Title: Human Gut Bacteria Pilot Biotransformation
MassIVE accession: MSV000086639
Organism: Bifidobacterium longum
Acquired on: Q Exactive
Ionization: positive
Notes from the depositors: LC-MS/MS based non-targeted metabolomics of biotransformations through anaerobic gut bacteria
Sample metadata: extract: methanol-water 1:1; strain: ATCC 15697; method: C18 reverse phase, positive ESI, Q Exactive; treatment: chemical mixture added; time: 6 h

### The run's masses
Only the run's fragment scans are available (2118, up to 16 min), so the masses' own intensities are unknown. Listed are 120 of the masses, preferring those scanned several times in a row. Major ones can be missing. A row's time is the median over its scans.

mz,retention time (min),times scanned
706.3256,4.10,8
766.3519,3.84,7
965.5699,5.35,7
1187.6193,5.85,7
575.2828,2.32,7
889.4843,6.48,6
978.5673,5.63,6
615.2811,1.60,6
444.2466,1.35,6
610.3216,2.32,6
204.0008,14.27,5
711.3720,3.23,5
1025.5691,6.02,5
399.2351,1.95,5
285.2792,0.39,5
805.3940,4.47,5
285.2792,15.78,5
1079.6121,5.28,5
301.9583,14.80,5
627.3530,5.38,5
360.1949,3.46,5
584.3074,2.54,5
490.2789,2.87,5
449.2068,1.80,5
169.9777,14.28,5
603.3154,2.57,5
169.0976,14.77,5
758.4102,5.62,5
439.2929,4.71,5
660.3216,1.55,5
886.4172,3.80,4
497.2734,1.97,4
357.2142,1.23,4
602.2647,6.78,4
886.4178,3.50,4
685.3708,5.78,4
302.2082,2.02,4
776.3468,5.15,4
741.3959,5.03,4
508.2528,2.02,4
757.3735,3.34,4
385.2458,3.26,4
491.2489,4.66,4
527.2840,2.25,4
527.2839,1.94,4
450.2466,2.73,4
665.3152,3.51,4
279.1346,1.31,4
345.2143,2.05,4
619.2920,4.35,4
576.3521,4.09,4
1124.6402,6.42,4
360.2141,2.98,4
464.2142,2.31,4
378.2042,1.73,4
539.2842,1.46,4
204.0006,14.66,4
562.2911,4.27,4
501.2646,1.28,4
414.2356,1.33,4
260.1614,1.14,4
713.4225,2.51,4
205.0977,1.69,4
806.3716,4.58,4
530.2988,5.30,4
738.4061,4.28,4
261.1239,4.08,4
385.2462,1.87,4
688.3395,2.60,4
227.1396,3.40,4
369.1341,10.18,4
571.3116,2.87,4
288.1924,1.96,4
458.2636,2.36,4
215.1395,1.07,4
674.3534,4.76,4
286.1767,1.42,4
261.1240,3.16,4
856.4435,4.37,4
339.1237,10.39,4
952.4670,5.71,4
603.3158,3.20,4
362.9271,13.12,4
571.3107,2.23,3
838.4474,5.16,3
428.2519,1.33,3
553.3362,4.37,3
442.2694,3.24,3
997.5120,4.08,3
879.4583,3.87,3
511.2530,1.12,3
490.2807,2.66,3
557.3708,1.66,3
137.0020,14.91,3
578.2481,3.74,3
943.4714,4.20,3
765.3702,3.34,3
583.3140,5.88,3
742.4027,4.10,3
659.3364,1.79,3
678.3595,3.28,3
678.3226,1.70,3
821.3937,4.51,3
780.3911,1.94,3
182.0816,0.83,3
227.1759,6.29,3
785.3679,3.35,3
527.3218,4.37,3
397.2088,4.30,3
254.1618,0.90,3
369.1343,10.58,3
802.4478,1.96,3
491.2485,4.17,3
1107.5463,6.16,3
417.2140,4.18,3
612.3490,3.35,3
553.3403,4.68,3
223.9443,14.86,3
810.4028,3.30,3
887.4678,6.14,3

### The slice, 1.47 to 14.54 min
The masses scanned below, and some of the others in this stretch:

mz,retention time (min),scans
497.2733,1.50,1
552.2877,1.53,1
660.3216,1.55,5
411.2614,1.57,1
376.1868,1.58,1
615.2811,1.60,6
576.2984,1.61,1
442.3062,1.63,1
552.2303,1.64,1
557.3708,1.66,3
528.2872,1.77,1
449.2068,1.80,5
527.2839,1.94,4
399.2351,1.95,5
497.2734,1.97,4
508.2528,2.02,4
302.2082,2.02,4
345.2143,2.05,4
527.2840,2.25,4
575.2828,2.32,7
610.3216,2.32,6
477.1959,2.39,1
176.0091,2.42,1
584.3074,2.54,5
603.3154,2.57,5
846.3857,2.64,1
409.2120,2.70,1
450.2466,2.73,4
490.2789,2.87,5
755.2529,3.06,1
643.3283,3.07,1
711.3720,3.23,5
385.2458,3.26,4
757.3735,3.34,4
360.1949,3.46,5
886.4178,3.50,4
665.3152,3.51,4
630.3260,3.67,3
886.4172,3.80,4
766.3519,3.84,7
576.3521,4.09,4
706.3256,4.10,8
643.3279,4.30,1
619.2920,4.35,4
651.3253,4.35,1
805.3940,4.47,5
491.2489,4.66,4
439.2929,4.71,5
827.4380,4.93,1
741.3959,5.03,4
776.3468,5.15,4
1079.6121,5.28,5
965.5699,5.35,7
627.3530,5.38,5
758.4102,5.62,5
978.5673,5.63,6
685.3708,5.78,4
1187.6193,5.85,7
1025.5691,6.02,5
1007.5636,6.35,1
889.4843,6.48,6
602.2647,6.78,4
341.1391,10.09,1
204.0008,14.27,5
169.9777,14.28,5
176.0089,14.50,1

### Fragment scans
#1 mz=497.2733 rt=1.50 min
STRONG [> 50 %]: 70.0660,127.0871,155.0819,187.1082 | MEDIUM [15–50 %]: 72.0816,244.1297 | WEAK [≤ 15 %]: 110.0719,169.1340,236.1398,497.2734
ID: [M+H]+ of C22H36N6O7; a weak lead is CC(NC(=O)C1CCCN1C(=O)CNC(=O)C(NC(=O)C1CCCN1C(=O)CN)C(C)C)C(=O)O or something close to it. Confidence 0.69.
Annotated peaks: m/z 70.0660 C4H8N+; m/z 72.0816 C4H10N+; m/z 110.0719 C5H8N3+; m/z 127.0871 C6H11N2O+; m/z 155.0819 C7H11N2O2+; m/z 169.1340 C9H17N2O+; m/z 187.1082 C8H15N2O3+; m/z 236.1398 C12H18N3O2+; m/z 244.1297 C10H18N3O4+; m/z 497.2734 C22H37N6O7+ (precursor)

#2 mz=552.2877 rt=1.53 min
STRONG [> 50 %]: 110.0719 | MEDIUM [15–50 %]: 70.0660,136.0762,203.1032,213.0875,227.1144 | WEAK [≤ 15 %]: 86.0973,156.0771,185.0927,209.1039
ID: By mass alone: 156.0771 C6H10N3O2+, 136.0762 C8H10NO+, 110.0719 C5H8N3+, 86.0973 C5H12N+. Possible markers: 136.0762 (tyrosine immonium), 110.0719 (histidine immonium). No confident formula. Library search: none.

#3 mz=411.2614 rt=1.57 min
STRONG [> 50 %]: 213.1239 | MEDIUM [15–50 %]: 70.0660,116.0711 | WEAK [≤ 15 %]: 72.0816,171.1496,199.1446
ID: [M+H]+ of C20H34N4O5; probably CC(C)C(N)C(=O)NC(C(=O)N1CCCC1C(=O)N1CCCC1C(=O)O)C(C)C or a near isomer. Confidence 0.76. Likely class: Polypeptides.
Annotated peaks: m/z 70.0660 C4H8N+; m/z 72.0816 C4H10N+; m/z 116.0711 C5H10NO2+; m/z 171.1496 C9H19N2O+; m/z 213.1239 C10H17N2O3+

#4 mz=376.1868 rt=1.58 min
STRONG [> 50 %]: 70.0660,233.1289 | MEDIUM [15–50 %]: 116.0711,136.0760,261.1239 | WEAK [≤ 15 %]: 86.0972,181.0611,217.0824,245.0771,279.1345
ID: [M+H]+ of C19H25N3O5; a weak lead is Pro-Tyr-Pro, O=C(NC(Cc1ccc(O)cc1)C(=O)N1CCCC1C(=O)O)C1CCCN1 or something close to it. Confidence 0.67.
Annotated peaks: m/z 70.0660 C4H8N+; m/z 86.0972 C5H12N+; m/z 116.0711 C5H10NO2+; m/z 136.0760 C8H10NO+; m/z 181.0611 C8H9N2O3+; m/z 217.0824 C8H13N2O5+; m/z 233.1289 C13H17N2O2+; m/z 261.1239 C14H17N2O3+; m/z 279.1345 C14H19N2O4+ loss of C5H7NO

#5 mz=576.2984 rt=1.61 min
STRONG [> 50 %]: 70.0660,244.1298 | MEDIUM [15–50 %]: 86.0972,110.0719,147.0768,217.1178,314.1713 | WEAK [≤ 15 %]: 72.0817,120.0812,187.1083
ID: By mass alone: 147.0768 C5H11N2O3+, 120.0812 C8H10N+, 110.0719 C5H8N3+, 86.0972 C5H12N+. Possible markers: 110.0719 (histidine immonium), 86.0972 (leucine or isoleucine immonium). No confident formula. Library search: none.

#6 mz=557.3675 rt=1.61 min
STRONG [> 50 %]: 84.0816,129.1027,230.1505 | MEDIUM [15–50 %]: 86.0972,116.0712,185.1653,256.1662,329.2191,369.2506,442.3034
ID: [M+H]+ of C26H48N6O7; a weak lead is CCC(C)C(NC(=O)C(NC(=O)C(CCCCN)NC(=O)C(N)C(C)O)C(C)C)C(=O)N1CCCC1C(=O)O or something close to it. Confidence 0.51.
Annotated peaks: m/z 84.0816 C5H10N+; m/z 86.0972 C5H12N+; m/z 116.0712 C5H10NO2+; m/z 129.1027 C6H13N2O+; m/z 185.1653 C10H21N2O+; m/z 230.1505 C10H20N3O3+; m/z 256.1662 C12H22N3O3+; m/z 329.2191 C15H29N4O4+; m/z 369.2506 C18H33N4O4+; m/z 442.3034 C21H40N5O5+
Chance of each structure for C26H48N6O7 [M+H]+: 0.14 CCC(C)C(NC(=O)C(NC(=O)C(CCCCN)NC(=O)C(N)C(C)O)C(C)C)C(=O)N1CCCC1C(=O)O; 0.86 not listed

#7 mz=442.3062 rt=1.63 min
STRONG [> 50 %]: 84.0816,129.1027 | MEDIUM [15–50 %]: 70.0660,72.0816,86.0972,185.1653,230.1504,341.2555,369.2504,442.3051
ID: By mass alone: 129.1027 C6H13N2O+, 86.0972 C5H12N+, 84.0816 C5H10N+. Possible markers: 86.0972 (leucine or isoleucine immonium), 84.0816 (lysine or pipecolate immonium). No confident formula. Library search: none.

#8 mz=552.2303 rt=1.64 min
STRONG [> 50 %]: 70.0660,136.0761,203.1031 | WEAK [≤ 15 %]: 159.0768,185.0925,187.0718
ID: [M+H]+ of C24H33N5O10; a weak lead is CC(NC(=O)C(N)CC(=O)O)C(=O)NC(Cc1ccc(O)cc1)C(=O)N1CCCC1C(=O)NC(CO)C(=O)O or something close to it. Confidence 0.52. Likely class: Polypeptides.
Annotated peaks: m/z 70.0660 C4H8N+; m/z 136.0761 C8H10NO+; m/z 159.0768 C6H11N2O3+; m/z 203.1031 C8H15N2O4+
Chance of each structure for C24H33N5O10 [M+H]+: 0.24 CC(NC(=O)C(N)CC(=O)O)C(=O)NC(Cc1ccc(O)cc1)C(=O)N1CCCC1C(=O)NC(CO)C(=O)O; 0.03 NCC(=O)NC(CCC(=O)O)C(=O)NC(Cc1ccc(O)cc1)C(=O)N1CCCC1C(=O)NC(CO)C(=O)O (in silico); 0.73 not listed

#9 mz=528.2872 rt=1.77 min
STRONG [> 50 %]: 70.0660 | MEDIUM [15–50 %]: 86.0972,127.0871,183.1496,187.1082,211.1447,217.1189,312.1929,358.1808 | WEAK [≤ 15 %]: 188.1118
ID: Ion C23H39N6O8+, likely [M+H]+ of C23H38N6O8; structure open. What was isolated is the M+1 isotope of that ion. Confidence 0.78.

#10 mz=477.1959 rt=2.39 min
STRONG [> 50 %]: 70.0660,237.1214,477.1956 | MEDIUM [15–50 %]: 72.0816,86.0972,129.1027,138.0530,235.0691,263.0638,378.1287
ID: Ion C20H30N4NaO8+, likely [M+Na]+ of C20H30N4O8; structure open. Confidence 0.89.
Annotated peaks: m/z 70.0660 C4H8N+; m/z 72.0816 C4H10N+; m/z 86.0972 C5H12N+; m/z 129.1027 C6H13N2O+; m/z 138.0530 C5H9NNaO2+; m/z 237.1214 C10H18N2NaO3+; m/z 263.0638 C7H11N4O7+; m/z 378.1287 C15H21N3NaO7+ loss of C5H9NO; m/z 477.1956 C20H30N4NaO8+ (precursor)
Chance of each structure for C20H30N4O8 [M+Na]+: 0.19 CC(C)C(NC(=O)C1CCCN1C(=O)C(CCC(=O)O)NC(=O)C1CCC(=O)N1)C(=O)O (in silico); 0.81 not listed

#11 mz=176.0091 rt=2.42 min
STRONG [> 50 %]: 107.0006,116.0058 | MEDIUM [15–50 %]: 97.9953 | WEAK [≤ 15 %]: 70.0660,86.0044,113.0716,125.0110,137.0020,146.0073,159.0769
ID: No confident formula. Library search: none.

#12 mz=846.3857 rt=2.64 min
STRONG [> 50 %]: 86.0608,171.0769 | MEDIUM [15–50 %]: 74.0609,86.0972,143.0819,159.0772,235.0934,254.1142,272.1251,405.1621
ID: Ion formula probably C34H56N9O16+. Confidence 0.79.
Annotated peaks: m/z 74.0609 C3H8NO+; m/z 86.0608 C4H8NO+; m/z 86.0972 C5H12N+; m/z 143.0819 C6H11N2O2+; m/z 159.0772 C6H11N2O3+; m/z 171.0769 C7H11N2O3+; m/z 235.0934 C8H15N2O6+; m/z 254.1142 C11H16N3O4+; m/z 272.1251 C11H18N3O5+

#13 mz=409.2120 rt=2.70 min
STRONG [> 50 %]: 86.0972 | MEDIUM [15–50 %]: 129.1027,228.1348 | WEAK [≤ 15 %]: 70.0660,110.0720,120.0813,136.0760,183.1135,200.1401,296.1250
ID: By mass alone: 136.0760 C8H10NO+, 129.1027 C6H13N2O+, 120.0813 C8H10N+, 110.0720 C5H8N3+, 86.0972 C5H12N+. Possible markers: 86.0972 (leucine or isoleucine immonium). No confident formula. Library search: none.

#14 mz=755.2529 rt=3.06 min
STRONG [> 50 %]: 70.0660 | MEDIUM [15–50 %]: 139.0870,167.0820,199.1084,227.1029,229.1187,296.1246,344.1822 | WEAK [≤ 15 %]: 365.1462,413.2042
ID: Ion formula probably C27H44N6O17P+. Confidence 0.53.
Annotated peaks: m/z 70.0660 C4H8N+; m/z 296.1246 C13H18N3O5+; m/z 344.1822 C15H26N3O6+

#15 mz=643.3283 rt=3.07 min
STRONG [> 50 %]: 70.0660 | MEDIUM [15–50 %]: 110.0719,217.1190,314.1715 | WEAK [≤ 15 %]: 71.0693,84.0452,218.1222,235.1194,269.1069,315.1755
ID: By mass alone: 110.0719 C5H8N3+, 84.0452 C4H6NO+. Possible markers: 110.0719 (histidine immonium). No confident formula. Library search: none.

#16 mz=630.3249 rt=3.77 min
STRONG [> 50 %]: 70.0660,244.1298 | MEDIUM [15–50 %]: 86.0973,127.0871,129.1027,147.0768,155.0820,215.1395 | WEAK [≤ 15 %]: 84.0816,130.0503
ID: Ion C30H44N7O8+, likely [M+H]+ of C30H43N7O8; structure open. Confidence 0.84. Likely class: Polypeptides. A better scan would help confirm this.
Annotated peaks: m/z 70.0660 C4H8N+; m/z 84.0816 C5H10N+; m/z 86.0973 C5H12N+; m/z 127.0871 C6H11N2O+; m/z 129.1027 C6H13N2O+; m/z 130.0503 C5H8NO3+; m/z 147.0768 C5H11N2O3+; m/z 155.0820 C7H11N2O2+; m/z 215.1395 C10H19N2O3+; m/z 244.1298 C10H18N3O4+
Chance of each structure for C30H43N7O8 [M+H]+: 0.18 NCCCCC(NC(=O)C1CCC(=O)N1)C(=O)NC(Cc1ccccc1)C(=O)N1CCCC1C(=O)NC(CCC(N)=O)C(=O)O (in silico); 0.82 not listed

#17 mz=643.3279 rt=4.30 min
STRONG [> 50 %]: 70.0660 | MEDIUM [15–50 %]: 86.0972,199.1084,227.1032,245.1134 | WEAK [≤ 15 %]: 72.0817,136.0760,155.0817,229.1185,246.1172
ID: By mass alone: 155.0817 C7H11N2O2+, 136.0760 C8H10NO+, 86.0972 C5H12N+. Possible markers: 86.0972 (leucine or isoleucine immonium). No confident formula. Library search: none.

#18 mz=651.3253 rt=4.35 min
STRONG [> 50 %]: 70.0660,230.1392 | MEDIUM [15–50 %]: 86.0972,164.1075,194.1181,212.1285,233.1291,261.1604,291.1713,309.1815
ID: By mass alone: 164.1075 C10H14NO+, 86.0972 C5H12N+. Possible markers: 86.0972 (leucine or isoleucine immonium). No confident formula. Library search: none.

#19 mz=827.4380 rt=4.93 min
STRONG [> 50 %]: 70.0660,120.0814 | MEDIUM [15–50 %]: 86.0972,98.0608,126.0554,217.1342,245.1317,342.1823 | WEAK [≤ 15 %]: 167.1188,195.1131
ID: By mass alone: 167.1188 C9H15N2O+, 126.0554 C6H8NO2+, 120.0814 C8H10N+, 98.0608 C5H8NO+, 86.0972 C5H12N+. Possible markers: 120.0814 (phenylalanine immonium), 86.0972 (leucine or isoleucine immonium). No confident formula. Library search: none.

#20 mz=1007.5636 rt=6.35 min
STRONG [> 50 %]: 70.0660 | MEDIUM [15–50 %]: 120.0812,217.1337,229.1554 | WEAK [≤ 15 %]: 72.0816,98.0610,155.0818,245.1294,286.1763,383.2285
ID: By mass alone: 155.0818 C7H11N2O2+, 120.0812 C8H10N+, 98.0610 C5H8NO+, 72.0816 C4H10N+. Possible markers: 120.0812 (phenylalanine immonium). No confident formula. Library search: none.

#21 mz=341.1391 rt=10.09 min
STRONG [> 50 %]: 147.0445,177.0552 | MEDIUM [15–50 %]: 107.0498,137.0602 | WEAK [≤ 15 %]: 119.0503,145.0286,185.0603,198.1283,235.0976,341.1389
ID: Tentatively COc1cc(C=CC(=O)CC(=O)CCc2ccc(O)cc2)ccc1O (C20H20O5, [M+H]+). Confidence 0.53.
Annotated peaks: m/z 107.0498 C7H7O+; m/z 137.0602 C8H9O2+; m/z 145.0286 C9H5O2+; m/z 147.0445 C9H7O2+; m/z 177.0552 C10H9O3+; m/z 341.1389 C20H21O5+ (precursor)
Chance of each structure for C20H20O5 [M+H]+: 0.53 COc1cc(C=CC(=O)CC(=O)CCc2ccc(O)cc2)ccc1O; 0.47 not listed

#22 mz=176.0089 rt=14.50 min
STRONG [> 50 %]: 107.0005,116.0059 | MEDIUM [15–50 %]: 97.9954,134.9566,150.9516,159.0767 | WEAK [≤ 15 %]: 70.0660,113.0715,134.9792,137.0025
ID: No confident formula. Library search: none.

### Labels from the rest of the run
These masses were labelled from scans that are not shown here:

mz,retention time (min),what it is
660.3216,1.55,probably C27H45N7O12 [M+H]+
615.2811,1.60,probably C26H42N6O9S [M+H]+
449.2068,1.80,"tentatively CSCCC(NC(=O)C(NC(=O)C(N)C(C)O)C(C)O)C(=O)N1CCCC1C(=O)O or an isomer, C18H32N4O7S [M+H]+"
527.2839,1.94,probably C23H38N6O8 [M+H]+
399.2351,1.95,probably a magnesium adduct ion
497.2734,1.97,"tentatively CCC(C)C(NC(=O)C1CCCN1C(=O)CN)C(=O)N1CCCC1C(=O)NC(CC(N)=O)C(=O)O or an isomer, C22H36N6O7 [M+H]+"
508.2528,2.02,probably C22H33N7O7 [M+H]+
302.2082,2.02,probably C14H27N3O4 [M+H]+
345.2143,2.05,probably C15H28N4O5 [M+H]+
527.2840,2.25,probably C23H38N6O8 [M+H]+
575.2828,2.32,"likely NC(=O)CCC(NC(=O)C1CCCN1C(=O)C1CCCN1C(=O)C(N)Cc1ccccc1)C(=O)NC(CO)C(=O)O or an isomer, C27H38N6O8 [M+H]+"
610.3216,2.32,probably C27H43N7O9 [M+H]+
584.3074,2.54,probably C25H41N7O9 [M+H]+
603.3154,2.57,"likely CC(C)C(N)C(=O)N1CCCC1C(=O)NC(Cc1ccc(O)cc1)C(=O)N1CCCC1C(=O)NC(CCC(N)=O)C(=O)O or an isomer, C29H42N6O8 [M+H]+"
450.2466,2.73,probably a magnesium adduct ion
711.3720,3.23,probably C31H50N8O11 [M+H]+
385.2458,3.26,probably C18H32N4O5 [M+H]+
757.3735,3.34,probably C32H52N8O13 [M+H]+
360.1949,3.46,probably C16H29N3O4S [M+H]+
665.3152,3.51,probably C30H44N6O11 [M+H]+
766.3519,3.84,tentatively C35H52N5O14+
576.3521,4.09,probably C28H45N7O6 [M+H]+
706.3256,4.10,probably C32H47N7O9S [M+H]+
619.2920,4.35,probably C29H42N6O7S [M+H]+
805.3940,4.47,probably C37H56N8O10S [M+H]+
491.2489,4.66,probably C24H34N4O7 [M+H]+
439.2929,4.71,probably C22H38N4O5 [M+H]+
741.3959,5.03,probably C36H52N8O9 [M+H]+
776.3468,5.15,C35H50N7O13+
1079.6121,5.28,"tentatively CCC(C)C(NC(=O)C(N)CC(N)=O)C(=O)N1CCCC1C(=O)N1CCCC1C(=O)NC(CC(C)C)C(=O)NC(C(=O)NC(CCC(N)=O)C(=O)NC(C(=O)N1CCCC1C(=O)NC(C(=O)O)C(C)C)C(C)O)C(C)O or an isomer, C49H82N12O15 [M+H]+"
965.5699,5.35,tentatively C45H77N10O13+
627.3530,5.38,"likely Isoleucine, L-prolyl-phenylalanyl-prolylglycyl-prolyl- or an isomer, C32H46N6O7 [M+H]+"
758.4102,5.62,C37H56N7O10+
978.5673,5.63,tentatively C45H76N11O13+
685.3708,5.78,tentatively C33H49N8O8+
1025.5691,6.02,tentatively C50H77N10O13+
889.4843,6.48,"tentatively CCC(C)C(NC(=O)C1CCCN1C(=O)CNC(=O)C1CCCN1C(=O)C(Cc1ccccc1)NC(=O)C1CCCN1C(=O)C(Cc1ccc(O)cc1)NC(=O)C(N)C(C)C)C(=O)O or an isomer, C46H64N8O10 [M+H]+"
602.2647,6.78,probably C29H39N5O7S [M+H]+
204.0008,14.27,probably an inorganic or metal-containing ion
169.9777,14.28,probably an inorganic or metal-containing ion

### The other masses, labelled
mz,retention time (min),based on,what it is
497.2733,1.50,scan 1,"tentatively CC(NC(=O)C1CCCN1C(=O)CNC(=O)C(NC(=O)C1CCCN1C(=O)CN)C(C)C)C(=O)O or an isomer, C22H36N6O7 [M+H]+"
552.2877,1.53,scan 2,not assigned
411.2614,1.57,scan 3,"likely CC(C)C(N)C(=O)NC(C(=O)N1CCCC1C(=O)N1CCCC1C(=O)O)C(C)C or an isomer, C20H34N4O5 [M+H]+"
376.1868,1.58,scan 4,"tentatively Pro-Tyr-Pro or an isomer, C19H25N3O5 [M+H]+"
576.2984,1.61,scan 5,not assigned
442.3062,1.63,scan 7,not assigned
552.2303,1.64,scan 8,"tentatively CC(NC(=O)C(N)CC(=O)O)C(=O)NC(Cc1ccc(O)cc1)C(=O)N1CCCC1C(=O)NC(CO)C(=O)O or an isomer, C24H33N5O10 [M+H]+"
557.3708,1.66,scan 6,"tentatively CCC(C)C(NC(=O)C(NC(=O)C(CCCCN)NC(=O)C(N)C(C)O)C(C)C)C(=O)N1CCCC1C(=O)O or an isomer, C26H48N6O7 [M+H]+"
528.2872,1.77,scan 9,perhaps an isotope peak of C23H39N6O8+
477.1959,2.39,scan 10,probably C20H30N4O8 [M+Na]+
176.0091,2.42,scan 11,not assigned
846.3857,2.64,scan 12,tentatively C34H56N9O16+
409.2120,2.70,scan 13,not assigned
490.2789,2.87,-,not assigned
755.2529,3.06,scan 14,tentatively C27H44N6O17P+
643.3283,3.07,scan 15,not assigned
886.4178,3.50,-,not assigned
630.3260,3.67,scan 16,probably C30H43N7O8 [M+H]+
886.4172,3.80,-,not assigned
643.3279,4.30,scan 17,not assigned
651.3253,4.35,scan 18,not assigned
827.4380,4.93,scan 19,not assigned
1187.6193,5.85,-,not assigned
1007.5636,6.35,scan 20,not assigned
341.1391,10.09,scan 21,"tentatively COc1cc(C=CC(=O)CC(=O)CCc2ccc(O)cc2)ccc1O, C20H20O5 [M+H]+"
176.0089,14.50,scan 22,not assigned